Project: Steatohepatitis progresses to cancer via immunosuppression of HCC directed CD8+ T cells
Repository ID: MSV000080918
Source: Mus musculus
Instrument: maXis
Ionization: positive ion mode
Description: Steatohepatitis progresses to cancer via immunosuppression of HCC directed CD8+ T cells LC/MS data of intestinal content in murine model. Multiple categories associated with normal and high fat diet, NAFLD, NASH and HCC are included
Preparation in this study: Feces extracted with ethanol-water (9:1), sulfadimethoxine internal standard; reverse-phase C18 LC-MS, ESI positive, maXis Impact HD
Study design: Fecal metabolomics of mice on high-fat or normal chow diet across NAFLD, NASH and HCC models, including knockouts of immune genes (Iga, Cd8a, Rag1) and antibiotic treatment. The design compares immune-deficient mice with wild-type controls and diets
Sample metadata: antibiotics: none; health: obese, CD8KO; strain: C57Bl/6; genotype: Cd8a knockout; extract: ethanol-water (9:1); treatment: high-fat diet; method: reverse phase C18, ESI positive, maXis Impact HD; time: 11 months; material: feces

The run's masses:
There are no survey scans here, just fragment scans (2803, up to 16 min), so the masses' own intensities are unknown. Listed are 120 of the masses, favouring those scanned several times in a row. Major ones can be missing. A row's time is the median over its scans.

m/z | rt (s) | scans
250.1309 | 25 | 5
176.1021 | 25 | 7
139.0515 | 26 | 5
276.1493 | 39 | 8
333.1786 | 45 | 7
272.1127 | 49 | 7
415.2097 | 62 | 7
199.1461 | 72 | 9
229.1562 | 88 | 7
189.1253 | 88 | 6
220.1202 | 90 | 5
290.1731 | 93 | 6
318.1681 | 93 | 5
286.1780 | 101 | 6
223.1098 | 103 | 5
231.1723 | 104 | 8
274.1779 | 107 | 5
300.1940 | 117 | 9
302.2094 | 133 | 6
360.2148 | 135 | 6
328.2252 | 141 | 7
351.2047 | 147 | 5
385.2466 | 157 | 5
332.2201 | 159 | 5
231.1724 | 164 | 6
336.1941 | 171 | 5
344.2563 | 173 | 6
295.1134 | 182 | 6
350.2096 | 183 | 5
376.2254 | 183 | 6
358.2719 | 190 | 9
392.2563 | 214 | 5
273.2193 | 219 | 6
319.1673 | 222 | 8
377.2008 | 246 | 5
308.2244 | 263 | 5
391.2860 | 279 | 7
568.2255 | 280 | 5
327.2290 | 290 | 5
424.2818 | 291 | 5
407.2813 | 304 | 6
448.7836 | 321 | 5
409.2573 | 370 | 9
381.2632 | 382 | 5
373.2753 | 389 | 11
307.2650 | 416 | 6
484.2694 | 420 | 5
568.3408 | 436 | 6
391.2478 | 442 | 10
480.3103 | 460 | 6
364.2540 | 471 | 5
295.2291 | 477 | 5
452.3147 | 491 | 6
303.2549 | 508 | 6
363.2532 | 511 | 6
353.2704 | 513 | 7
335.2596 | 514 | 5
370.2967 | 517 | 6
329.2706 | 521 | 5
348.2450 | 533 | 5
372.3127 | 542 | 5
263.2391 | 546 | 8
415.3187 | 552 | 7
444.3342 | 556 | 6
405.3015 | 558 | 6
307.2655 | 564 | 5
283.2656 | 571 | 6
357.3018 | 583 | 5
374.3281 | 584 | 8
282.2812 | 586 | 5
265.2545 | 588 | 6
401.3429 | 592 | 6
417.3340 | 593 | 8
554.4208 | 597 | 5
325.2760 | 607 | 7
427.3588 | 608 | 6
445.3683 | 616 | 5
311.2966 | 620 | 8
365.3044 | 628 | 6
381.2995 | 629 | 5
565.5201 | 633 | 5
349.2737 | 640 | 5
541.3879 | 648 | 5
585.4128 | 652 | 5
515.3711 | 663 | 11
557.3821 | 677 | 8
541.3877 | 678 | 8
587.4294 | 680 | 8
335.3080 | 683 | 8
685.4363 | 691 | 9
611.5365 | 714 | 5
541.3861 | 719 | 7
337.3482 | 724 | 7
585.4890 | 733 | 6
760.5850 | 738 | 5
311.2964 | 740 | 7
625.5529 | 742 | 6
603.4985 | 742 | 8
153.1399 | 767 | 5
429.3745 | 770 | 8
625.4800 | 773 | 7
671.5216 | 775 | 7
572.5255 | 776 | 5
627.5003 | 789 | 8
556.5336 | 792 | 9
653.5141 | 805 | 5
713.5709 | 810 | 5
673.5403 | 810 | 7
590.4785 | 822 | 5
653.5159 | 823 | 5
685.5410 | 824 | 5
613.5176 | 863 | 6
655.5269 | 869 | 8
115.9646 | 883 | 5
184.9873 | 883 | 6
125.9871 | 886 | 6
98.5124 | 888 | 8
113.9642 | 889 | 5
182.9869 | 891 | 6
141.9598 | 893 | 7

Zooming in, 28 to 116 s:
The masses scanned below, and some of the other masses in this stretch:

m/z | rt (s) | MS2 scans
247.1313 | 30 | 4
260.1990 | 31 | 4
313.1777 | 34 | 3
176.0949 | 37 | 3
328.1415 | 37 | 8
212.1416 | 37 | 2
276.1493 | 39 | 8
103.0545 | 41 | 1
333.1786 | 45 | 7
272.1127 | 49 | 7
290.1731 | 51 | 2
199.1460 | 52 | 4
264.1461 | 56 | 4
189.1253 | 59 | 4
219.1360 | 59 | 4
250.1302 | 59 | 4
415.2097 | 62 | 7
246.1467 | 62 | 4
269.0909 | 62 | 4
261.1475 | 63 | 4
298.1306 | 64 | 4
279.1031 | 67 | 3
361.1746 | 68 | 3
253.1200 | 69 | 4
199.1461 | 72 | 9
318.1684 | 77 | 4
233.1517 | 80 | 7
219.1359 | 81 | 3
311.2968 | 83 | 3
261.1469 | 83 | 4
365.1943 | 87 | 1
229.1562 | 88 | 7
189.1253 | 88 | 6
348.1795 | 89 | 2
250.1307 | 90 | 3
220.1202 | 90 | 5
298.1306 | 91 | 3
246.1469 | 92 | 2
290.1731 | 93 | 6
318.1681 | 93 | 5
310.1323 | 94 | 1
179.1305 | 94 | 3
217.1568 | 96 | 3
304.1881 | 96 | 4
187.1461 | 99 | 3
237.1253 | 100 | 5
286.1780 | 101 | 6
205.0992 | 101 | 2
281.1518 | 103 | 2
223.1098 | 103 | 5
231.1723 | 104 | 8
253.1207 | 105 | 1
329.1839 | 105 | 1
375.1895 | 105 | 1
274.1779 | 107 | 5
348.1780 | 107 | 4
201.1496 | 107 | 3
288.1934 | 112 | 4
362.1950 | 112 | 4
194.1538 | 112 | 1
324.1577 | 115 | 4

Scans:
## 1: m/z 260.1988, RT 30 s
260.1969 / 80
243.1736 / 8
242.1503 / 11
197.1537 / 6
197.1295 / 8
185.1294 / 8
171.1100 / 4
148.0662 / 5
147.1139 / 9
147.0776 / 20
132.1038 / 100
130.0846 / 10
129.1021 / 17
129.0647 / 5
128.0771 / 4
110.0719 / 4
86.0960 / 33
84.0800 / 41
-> C12H26N3O3+; most likely C12H25N3O3 as [M+H]+. No structure assigned.
Assigned peaks: m/z 260.1969 C12H26N3O3+ (precursor); m/z 243.1736 C12H23N2O3+ loss of NH3; m/z 197.1295 C10H17N2O2+; m/z 185.1294 C9H17N2O2+ loss of C3H9NO; m/z 147.1139 C6H15N2O2+ loss of C6H11NO; m/z 147.0776 C5H11N2O3+ loss of C7H15N; m/z 132.1038 C6H14NO2+ loss of C6H12N2O; m/z 129.1021 C6H13N2O+ loss of C6H13NO2; m/z 110.0719 C5H8N3+; m/z 86.0960 C5H12N+ loss of C7H14N2O3; m/z 84.0800 C5H10N+ loss of C7H16N2O3

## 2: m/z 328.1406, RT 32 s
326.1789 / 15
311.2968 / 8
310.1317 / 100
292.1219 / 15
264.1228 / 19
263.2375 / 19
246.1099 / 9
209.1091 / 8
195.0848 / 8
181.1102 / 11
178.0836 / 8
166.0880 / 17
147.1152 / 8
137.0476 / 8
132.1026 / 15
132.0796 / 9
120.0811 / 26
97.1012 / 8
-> C15H22NO7+; most likely C15H21NO7 as [M+H]+. No structure assigned.
Assigned peaks: m/z 310.1317 C15H20NO6+ loss of H2O; m/z 292.1219 C15H18NO5+ loss of 2 H2O; m/z 264.1228 C14H18NO4+ loss of CH2O2 + H2O; m/z 166.0880 C9H12NO2+ loss of C6H10O5; m/z 132.1026 C6H14NO2+ loss of C9H8O5; m/z 120.0811 C8H10N+; m/z 97.1012 C7H13+

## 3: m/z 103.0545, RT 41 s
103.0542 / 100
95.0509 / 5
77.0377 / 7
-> Composition C8H7+; not identified further.
Assigned peaks: m/z 103.0542 C8H7+ (precursor); m/z 77.0377 C6H5+ loss of C2H2

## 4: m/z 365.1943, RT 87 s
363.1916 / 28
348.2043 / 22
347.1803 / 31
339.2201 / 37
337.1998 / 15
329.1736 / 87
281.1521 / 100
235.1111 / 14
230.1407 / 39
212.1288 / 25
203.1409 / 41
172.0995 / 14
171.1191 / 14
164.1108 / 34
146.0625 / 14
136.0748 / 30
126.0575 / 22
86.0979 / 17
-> Mass differences fit CO to 337.1998, 2 H2O to 329.1736, C6H10O5 to 203.1409. Low-mass fragments fit 86.0979 C5H12N+. Commonly read as 86.0979 (leucine or isoleucine immonium), though other structures fit. Ranked ion formulas (unconfirmed): C15H29N2O8+, score 0.41. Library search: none.

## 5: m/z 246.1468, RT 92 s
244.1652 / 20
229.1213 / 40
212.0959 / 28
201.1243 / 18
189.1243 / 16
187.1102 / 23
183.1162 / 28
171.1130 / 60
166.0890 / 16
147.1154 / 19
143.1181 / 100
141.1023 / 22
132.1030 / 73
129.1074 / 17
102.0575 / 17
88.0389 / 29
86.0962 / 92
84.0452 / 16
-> C10H20N3O4+; most likely C10H19N3O4 as [M+H]+. No structure assigned.
Assigned peaks: m/z 229.1213 C10H17N2O4+ loss of NH3; m/z 201.1243 C9H17N2O3+ loss of CH3NO; m/z 189.1243 C8H17N2O3+ loss of C2H3NO; m/z 187.1102 C8H15N2O3+ loss of C2H5NO; m/z 171.1130 C8H15N2O2+ loss of C2H5NO2; m/z 143.1181 C7H15N2O+ loss of C3H5NO3; m/z 141.1023 C7H13N2O+ loss of C3H7NO3; m/z 132.1030 C6H14NO2+ loss of C4H6N2O2; m/z 88.0389 C3H6NO2+ loss of C7H14N2O2; m/z 86.0962 C5H12N+ loss of C5H8N2O4; m/z 84.0452 C4H6NO+ loss of C6H14N2O3

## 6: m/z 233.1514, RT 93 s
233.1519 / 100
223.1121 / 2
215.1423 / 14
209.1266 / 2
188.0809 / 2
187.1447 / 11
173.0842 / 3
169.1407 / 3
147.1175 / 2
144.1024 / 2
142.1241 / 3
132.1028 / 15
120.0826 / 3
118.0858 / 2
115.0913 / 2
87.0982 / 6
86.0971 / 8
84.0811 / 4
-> C10H21N2O4+; most likely C10H20N2O4 as [M+H]+. No structure assigned.
Assigned peaks: m/z 233.1519 C10H21N2O4+ (precursor); m/z 187.1447 C9H19N2O2+ loss of CH2O2; m/z 144.1024 C7H14NO2+ loss of C3H7NO2; m/z 142.1241 C8H16NO+ loss of C2H5NO3; m/z 132.1028 C6H14NO2+ loss of C4H7NO2; m/z 120.0826 C8H10N+; m/z 118.0858 C5H12NO2+ loss of C5H9NO2; m/z 86.0971 C5H12N+ loss of C5H9NO4; m/z 84.0811 C5H10N+ loss of C5H11NO4
Chance of each structure for C10H20N2O4 [M+H]+: 2-[(3-amino-2-hydroxybutanoyl)amino]-4-methylpentanoic acid, CC(C)CC(NC(=O)C(O)C(C)N)C(=O)O, p=20%; none of these, p=80%

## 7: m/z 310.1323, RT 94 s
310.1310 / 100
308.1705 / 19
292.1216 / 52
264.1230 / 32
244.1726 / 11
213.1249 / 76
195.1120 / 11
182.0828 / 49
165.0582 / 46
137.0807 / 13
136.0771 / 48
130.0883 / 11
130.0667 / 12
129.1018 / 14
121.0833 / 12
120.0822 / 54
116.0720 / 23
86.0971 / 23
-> Mass differences fit H2O to 292.1216, C6H12O6 to 130.0667. Low-mass fragments fit 130.0883 C6H12NO2+, 130.0667 C9H8N+, 120.0822 C8H10N+, 116.0720 C5H10NO2+, 86.0971 C5H12N+. Commonly read as 130.0667 (indole methylene), 120.0822 (phenylalanine immonium), 86.0971 (leucine or isoleucine immonium), though other structures fit. No formula scored well. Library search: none.

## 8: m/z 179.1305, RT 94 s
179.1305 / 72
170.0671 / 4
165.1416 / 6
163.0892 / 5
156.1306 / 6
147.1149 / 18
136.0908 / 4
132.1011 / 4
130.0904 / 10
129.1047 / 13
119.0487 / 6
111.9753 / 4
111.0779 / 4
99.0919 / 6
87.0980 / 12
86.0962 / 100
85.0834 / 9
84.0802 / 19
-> Low-mass fragments fit 99.0919 C5H11N2+, 86.0962 C5H12N+, 84.0802 C5H10N+. Commonly read as 86.0962 (leucine or isoleucine immonium), 84.0802 (lysine or pipecolate immonium), though other structures fit. No formula scored well. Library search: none.

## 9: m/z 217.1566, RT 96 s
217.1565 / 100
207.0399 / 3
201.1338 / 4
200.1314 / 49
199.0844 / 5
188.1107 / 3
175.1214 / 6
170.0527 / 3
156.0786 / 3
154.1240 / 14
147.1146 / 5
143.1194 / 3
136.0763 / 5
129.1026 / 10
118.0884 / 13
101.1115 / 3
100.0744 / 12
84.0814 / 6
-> Composition C10H21N2O3+; not identified further. A better scan would help confirm this.

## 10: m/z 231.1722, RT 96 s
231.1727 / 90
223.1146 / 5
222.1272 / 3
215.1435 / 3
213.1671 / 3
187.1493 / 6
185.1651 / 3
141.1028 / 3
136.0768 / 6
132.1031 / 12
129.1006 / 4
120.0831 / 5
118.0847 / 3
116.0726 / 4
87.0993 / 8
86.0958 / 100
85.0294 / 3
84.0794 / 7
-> C11H23N2O3+; most likely C11H22N2O3 as [M+H]+. No structure assigned.
Assigned peaks: m/z 231.1727 C11H23N2O3+ (precursor); m/z 136.0768 C8H10NO+; m/z 132.1031 C6H14NO2+ loss of C5H9NO; m/z 116.0726 C5H10NO2+ loss of C6H13NO; m/z 86.0958 C5H12N+ loss of C6H11NO3
Chance of each structure for C11H22N2O3 [M+H]+: CCCCNCC(=O)NC(C(=O)O)C(C)C, p=6%; Leucylvaline, CC(C)CC(N)C(=O)NC(C(=O)O)C(C)C, p=4%; none of these, p=90%

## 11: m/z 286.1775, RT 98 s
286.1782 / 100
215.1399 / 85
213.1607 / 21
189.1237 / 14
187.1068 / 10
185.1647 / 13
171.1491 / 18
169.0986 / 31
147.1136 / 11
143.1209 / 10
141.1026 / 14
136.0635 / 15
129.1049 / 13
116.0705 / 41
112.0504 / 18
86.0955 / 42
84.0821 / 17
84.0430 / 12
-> C13H24N3O4+; most likely C13H23N3O4 as [M+H]+. No structure assigned.
Assigned peaks: m/z 286.1782 C13H24N3O4+ (precursor); m/z 215.1399 C10H19N2O3+ loss of C3H5NO; m/z 213.1607 C11H21N2O2+ loss of C2H3NO2; m/z 189.1237 C8H17N2O3+ loss of C5H7NO; m/z 185.1647 C10H21N2O+ loss of C3H3NO3; m/z 171.1491 C9H19N2O+ loss of C4H5NO3; m/z 169.0986 C8H13N2O2+ loss of C5H11NO2; m/z 147.1136 C6H15N2O2+ loss of C7H9NO2; m/z 141.1026 C7H13N2O+ loss of C6H11NO3; m/z 116.0705 C5H10NO2+ loss of C8H14N2O2; m/z 112.0504 C4H6N3O+ loss of C9H18O3; m/z 86.0955 C5H12N+; m/z 84.0821 C5H10N+
Chance of each structure for C13H23N3O4 [M+H]+: Ala-Pro-Val, CC(N)C(=O)N1CCCC1C(=O)NC(C(=O)O)C(C)C, p=24%; none of these, p=76%

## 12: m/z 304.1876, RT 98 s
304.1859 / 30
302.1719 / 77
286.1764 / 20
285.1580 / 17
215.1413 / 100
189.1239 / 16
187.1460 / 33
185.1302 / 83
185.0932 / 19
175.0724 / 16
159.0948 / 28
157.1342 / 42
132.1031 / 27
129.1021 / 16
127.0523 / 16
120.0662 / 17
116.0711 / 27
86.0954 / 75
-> C13H26N3O5+; most likely C13H25N3O5 as [M+H]+. No structure assigned.
Assigned peaks: m/z 304.1859 C13H26N3O5+ (precursor); m/z 286.1764 C13H24N3O4+ loss of H2O; m/z 215.1413 C10H19N2O3+ loss of C3H7NO2; m/z 189.1239 C8H17N2O3+ loss of C5H9NO2; m/z 187.1460 C9H19N2O2+ loss of C4H7NO3; m/z 185.1302 C9H17N2O2+ loss of C4H9NO3; m/z 185.0932 C8H13N2O3+ loss of C5H13NO2; m/z 175.0724 C6H11N2O4+ loss of C7H15NO; m/z 157.1342 C8H17N2O+ loss of C5H9NO4; m/z 132.1031 C6H14NO2+ loss of C7H12N2O3; m/z 129.1021 C6H13N2O+ loss of C7H13NO4; m/z 120.0662 C4H10NO3+ loss of C9H16N2O2; m/z 116.0711 C5H10NO2+ loss of C8H16N2O3

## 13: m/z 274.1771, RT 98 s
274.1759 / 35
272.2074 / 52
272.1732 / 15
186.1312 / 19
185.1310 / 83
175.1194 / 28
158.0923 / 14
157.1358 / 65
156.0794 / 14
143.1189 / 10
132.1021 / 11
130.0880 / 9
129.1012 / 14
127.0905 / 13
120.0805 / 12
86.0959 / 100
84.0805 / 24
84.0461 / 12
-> C12H24N3O4+; most likely C12H23N3O4 as [M+H]+. No structure assigned.
Assigned peaks: m/z 274.1759 C12H24N3O4+ (precursor); m/z 185.1310 C9H17N2O2+ loss of C3H7NO2; m/z 158.0923 C6H12N3O2+ loss of C6H12O2; m/z 157.1358 C8H17N2O+ loss of C4H7NO3; m/z 143.1189 C7H15N2O+ loss of C5H9NO3; m/z 132.1021 C6H14NO2+ loss of C6H10N2O2; m/z 130.0880 C6H12NO2+ loss of C6H12N2O2; m/z 120.0805 C8H10N+; m/z 86.0959 C5H12N+ loss of C7H12N2O4; m/z 84.0805 C5H10N+ loss of C7H14N2O4; m/z 84.0461 C4H6NO+ loss of C8H18N2O3

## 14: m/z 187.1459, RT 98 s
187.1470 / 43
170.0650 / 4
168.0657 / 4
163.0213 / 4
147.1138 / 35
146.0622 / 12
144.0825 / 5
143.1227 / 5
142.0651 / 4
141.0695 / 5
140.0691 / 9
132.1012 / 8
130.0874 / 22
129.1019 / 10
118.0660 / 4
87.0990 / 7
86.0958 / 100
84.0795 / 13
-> C9H19N2O2+; most likely C9H18N2O2 as [M+H]+. No structure assigned.
Assigned peaks: m/z 187.1470 C9H19N2O2+ (precursor); m/z 147.1138 C6H15N2O2+ loss of C3H4; m/z 132.1012 C6H14NO2+ loss of C3H5N; m/z 130.0874 C6H12NO2+ loss of C3H7N; m/z 129.1019 C6H13N2O+ loss of C3H6O; m/z 86.0958 C5H12N+ loss of C4H7NO2

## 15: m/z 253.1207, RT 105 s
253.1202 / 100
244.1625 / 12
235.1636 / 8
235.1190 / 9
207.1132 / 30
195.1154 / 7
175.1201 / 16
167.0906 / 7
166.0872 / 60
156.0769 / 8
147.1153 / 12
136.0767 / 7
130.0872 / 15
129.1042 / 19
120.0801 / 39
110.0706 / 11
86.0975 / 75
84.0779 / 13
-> Likely Ser-phe, NC(CO)C(=O)NC(Cc1ccccc1)C(=O)O or a close isomer (C12H16N2O4, [M+H]+).
Assigned peaks: m/z 253.1202 C12H17N2O4+ (precursor); m/z 207.1132 C11H15N2O2+ loss of CH2O2; m/z 195.1154 C10H15N2O2+ loss of C2H2O2; m/z 166.0872 C9H12NO2+ loss of C3H5NO2; m/z 136.0767 C8H10NO+ loss of C4H7NO3; m/z 130.0872 C6H12NO2+ loss of C6H5NO2; m/z 129.1042 C6H13N2O+ loss of C6H4O3; m/z 120.0801 C8H10N+ loss of C4H7NO4; m/z 86.0975 C5H12N+ loss of C7H5NO4

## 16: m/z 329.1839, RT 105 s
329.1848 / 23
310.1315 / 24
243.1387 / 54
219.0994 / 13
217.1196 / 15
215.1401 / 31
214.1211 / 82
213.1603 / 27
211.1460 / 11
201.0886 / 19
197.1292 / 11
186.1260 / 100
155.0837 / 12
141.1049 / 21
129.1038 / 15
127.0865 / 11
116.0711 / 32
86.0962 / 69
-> C14H25N4O5+; most likely C14H24N4O5 as [M+H]+. No structure assigned.
Assigned peaks: m/z 329.1848 C14H25N4O5+ (precursor); m/z 219.0994 C8H15N2O5+ loss of C6H10N2; m/z 217.1196 C9H17N2O4+ loss of C5H8N2O; m/z 215.1401 C10H19N2O3+ loss of C4H6N2O2; m/z 213.1603 C11H21N2O2+ loss of C3H4N2O3; m/z 211.1460 C11H19N2O2+ loss of C3H6N2O3; m/z 201.0886 C8H13N2O4+ loss of C6H12N2O; m/z 197.1292 C10H17N2O2+ loss of C4H8N2O3; m/z 155.0837 C7H11N2O2+ loss of C7H14N2O3; m/z 129.1038 C6H13N2O+; m/z 127.0865 C6H11N2O+; m/z 116.0711 C5H10NO2+; m/z 86.0962 C5H12N+
Chance of each structure for C14H24N4O5 [M+H]+: Asn-Val-Pro, CC(C)C(NC(=O)C(N)CC(N)=O)C(=O)N1CCCC1C(=O)O, p=19%; none of these, p=81%

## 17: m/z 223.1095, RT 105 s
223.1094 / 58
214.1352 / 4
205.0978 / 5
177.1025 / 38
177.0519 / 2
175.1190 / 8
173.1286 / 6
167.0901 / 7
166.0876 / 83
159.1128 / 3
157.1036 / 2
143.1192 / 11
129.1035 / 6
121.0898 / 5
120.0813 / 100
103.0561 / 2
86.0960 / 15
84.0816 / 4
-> [M+H]+ of C11H14N2O3: Glycyl-phenylalanine, NCC(=O)NC(Cc1ccccc1)C(=O)O, or an isomer much like it.
Assigned peaks: m/z 223.1094 C11H15N2O3+ (precursor); m/z 205.0978 C11H13N2O2+ loss of H2O; m/z 177.1025 C10H13N2O+ loss of CH2O2; m/z 166.0876 C9H12NO2+ loss of C2H3NO; m/z 120.0813 C8H10N+ loss of C3H5NO3; m/z 86.0960 C5H12N+ loss of C6H3NO3; m/z 84.0816 C5H10N+ loss of C6H5NO3

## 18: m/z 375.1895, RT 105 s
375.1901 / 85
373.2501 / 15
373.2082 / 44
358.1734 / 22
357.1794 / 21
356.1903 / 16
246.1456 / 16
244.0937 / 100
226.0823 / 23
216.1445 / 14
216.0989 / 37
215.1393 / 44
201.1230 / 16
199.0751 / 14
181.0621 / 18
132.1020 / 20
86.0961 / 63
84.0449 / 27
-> C15H27N4O7+; most likely C15H26N4O7 as [M+H]+. No structure assigned.
Assigned peaks: m/z 375.1901 C15H27N4O7+ (precursor); m/z 357.1794 C15H25N4O6+ loss of H2O; m/z 246.1456 C10H20N3O4+ loss of C5H7NO3; m/z 244.0937 C9H14N3O5+ loss of C6H13NO2; m/z 226.0823 C9H12N3O4+ loss of C6H15NO3; m/z 216.0989 C8H14N3O4+ loss of C7H13NO3; m/z 215.1393 C10H19N2O3+ loss of C5H8N2O4; m/z 201.1230 C9H17N2O3+ loss of C6H10N2O4; m/z 181.0621 C8H9N2O3+ loss of C7H18N2O4; m/z 132.1020 C6H14NO2+; m/z 86.0961 C5H12N+; m/z 84.0449 C4H6NO+

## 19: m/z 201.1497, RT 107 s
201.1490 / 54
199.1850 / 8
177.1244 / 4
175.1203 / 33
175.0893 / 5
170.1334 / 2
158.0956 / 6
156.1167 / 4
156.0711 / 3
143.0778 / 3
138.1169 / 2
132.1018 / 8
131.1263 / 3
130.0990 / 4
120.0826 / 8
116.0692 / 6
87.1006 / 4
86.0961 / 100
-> No formula scored well. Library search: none.

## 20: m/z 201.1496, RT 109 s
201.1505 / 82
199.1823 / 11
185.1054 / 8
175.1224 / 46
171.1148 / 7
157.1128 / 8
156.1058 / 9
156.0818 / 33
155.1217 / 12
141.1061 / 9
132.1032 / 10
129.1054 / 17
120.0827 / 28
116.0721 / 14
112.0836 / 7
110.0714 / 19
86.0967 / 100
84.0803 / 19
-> No formula scored well. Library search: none.

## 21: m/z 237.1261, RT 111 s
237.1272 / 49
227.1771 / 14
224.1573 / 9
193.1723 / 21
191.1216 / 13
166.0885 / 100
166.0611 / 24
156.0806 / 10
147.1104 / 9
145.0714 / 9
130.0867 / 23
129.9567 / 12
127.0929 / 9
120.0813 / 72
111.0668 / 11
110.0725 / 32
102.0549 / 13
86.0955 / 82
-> Best ion formula, uncertain: C12H17N2O3+.
Assigned peaks: m/z 237.1272 C12H17N2O3+ (precursor); m/z 166.0885 C9H12NO2+ loss of C3H5NO; m/z 156.0806 C11H10N+; m/z 130.0867 C6H12NO2+ loss of C6H5NO; m/z 120.0813 C8H10N+ loss of C4H7NO3; m/z 102.0549 C4H8NO2+ loss of C8H9NO
Chance of each structure for C12H16N2O3 [M+H]+: Ala-phe, CC(N)C(=O)NC(Cc1ccccc1)C(=O)O, p=20%; none of these, p=80%

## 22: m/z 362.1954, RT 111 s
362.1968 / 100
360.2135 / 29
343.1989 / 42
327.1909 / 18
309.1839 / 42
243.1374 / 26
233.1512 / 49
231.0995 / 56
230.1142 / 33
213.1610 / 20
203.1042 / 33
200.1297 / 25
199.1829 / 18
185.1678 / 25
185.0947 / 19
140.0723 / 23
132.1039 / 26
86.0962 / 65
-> C15H28N3O7+; most likely C15H27N3O7 as [M+H]+. No structure assigned. A better scan would help confirm this.
Assigned peaks: m/z 362.1968 C15H28N3O7+ (precursor); m/z 233.1512 C10H21N2O4+ loss of C5H7NO3; m/z 231.0995 C9H15N2O5+ loss of C6H13NO2; m/z 230.1142 C9H16N3O4+ loss of C6H12O3; m/z 213.1610 C11H21N2O2+ loss of C4H7NO5; m/z 203.1042 C8H15N2O4+ loss of C7H13NO3; m/z 200.1297 C10H18NO3+ loss of C5H10N2O4; m/z 199.1829 C11H23N2O+ loss of C4H5NO6; m/z 185.0947 C8H13N2O3+ loss of C7H15NO4; m/z 140.0723 C7H10NO2+; m/z 132.1039 C6H14NO2+; m/z 86.0962 C5H12N+

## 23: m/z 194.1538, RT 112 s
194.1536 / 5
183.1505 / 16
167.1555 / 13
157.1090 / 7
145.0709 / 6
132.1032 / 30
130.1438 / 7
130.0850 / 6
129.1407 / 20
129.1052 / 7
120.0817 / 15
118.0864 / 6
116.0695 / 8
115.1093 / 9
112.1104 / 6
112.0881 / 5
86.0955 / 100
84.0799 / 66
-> Low-mass fragments fit 129.1407 C7H17N2+, 120.0817 C8H10N+, 86.0955 C5H12N+, 84.0799 C5H10N+. Commonly read as 120.0817 (phenylalanine immonium), 86.0955 (leucine or isoleucine immonium), 84.0799 (lysine or pipecolate immonium), though other structures fit. No formula scored well. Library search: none.

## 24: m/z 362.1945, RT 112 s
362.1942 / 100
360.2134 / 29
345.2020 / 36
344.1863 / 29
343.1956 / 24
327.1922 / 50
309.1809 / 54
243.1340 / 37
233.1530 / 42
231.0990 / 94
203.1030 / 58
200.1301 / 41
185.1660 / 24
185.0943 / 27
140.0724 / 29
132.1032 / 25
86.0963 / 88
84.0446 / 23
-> C15H28N3O7+; most likely C15H27N3O7 as [M+H]+. No structure assigned.
Assigned peaks: m/z 362.1942 C15H28N3O7+ (precursor); m/z 344.1863 C15H26N3O6+ loss of H2O; m/z 243.1340 C11H19N2O4+ loss of C4H9NO3; m/z 231.0990 C9H15N2O5+ loss of C6H13NO2; m/z 203.1030 C8H15N2O4+ loss of C7H13NO3; m/z 200.1301 C10H18NO3+ loss of C5H10N2O4; m/z 185.1660 C10H21N2O+ loss of C5H7NO6; m/z 185.0943 C8H13N2O3+ loss of C7H15NO4; m/z 140.0724 C7H10NO2+; m/z 132.1032 C6H14NO2+; m/z 86.0963 C5H12N+; m/z 84.0446 C4H6NO+

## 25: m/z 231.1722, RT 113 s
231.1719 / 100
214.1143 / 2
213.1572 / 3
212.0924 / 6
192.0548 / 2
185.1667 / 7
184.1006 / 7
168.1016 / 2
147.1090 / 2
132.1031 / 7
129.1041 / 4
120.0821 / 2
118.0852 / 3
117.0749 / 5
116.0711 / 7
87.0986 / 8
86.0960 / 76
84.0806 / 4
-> C11H23N2O3+; most likely C11H22N2O3 as [M+H]+. No structure assigned.
Assigned peaks: m/z 231.1719 C11H23N2O3+ (precursor); m/z 185.1667 C10H21N2O+ loss of CH2O2; m/z 132.1031 C6H14NO2+ loss of C5H9NO; m/z 129.1041 C6H13N2O+ loss of C5H10O2; m/z 116.0711 C5H10NO2+ loss of C6H13NO; m/z 86.0960 C5H12N+ loss of C6H11NO3; m/z 84.0806 C5H10N+ loss of C6H13NO3

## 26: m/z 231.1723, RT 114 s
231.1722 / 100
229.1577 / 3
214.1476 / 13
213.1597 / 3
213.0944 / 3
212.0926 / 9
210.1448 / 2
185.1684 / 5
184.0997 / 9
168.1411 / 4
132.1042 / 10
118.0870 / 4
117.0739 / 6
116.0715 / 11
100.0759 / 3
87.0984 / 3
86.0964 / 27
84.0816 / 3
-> C11H23N2O3+; most likely C11H22N2O3 as [M+H]+. No structure assigned.

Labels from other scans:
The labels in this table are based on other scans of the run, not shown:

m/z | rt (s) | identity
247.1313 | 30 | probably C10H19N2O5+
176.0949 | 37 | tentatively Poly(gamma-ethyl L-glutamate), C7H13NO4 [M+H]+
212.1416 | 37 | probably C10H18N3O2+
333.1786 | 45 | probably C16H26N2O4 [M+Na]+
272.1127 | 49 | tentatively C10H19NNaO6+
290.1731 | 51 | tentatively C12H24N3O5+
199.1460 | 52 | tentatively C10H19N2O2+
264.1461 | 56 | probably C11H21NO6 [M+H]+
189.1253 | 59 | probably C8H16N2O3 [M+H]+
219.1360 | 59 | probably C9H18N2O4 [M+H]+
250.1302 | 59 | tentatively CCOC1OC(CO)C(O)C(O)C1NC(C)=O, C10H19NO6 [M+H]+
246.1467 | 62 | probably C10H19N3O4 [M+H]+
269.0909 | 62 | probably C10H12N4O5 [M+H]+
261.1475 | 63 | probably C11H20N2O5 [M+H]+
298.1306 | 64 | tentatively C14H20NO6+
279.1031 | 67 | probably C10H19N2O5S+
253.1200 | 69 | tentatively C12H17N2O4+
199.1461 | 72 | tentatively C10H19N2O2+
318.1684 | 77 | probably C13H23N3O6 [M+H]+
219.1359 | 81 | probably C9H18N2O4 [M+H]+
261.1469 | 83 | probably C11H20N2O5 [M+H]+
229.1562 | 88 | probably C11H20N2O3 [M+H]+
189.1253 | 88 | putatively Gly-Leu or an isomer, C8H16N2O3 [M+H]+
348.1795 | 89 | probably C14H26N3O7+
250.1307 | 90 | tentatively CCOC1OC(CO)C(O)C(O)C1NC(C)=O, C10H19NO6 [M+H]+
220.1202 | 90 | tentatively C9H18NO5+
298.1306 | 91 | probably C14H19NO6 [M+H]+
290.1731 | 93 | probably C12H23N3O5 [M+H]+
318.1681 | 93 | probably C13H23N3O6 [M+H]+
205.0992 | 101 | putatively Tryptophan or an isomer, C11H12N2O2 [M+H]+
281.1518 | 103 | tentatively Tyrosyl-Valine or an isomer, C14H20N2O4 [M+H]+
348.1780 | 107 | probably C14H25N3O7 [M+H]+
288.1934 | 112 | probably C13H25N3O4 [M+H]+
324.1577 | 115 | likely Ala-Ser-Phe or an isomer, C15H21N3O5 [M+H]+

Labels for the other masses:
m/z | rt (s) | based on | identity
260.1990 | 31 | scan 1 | probably C12H25N3O3 [M+H]+
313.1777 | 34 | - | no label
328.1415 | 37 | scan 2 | probably C15H21NO7 [M+H]+
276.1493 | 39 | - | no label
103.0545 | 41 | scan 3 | C8H7+
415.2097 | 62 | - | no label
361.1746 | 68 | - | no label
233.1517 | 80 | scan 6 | probably C10H20N2O4 [M+H]+
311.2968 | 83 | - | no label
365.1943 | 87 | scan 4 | no label
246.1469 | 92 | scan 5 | probably C10H19N3O4 [M+H]+
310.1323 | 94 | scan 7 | no label
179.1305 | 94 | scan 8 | no label
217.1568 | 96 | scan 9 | probably C10H21N2O3+
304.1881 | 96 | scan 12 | probably C13H25N3O5 [M+H]+
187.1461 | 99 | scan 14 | probably C9H18N2O2 [M+H]+
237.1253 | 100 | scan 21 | tentatively C12H17N2O3+
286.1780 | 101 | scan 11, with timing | probably [M+H-H2O]+ of the molecule that gives 304.1881 (C13H25N3O5)
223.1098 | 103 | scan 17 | Glycyl-phenylalanine or an isomer, C11H14N2O3 [M+H]+
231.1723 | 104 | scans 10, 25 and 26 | probably C11H22N2O3 [M+H]+
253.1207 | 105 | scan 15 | likely Ser-phe or an isomer, C12H16N2O4 [M+H]+
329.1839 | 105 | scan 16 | probably C14H24N4O5 [M+H]+
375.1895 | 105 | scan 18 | probably C15H26N4O7 [M+H]+
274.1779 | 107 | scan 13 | probably C12H23N3O4 [M+H]+
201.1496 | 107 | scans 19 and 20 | no label
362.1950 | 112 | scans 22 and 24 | probably C15H27N3O7 [M+H]+
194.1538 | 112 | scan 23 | no label

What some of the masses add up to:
- At 96 s, 2 masses probably come from one molecule, C13H25N3O5: 304.1881 [M+H]+ and 286.1780 [M+H-H2O]+.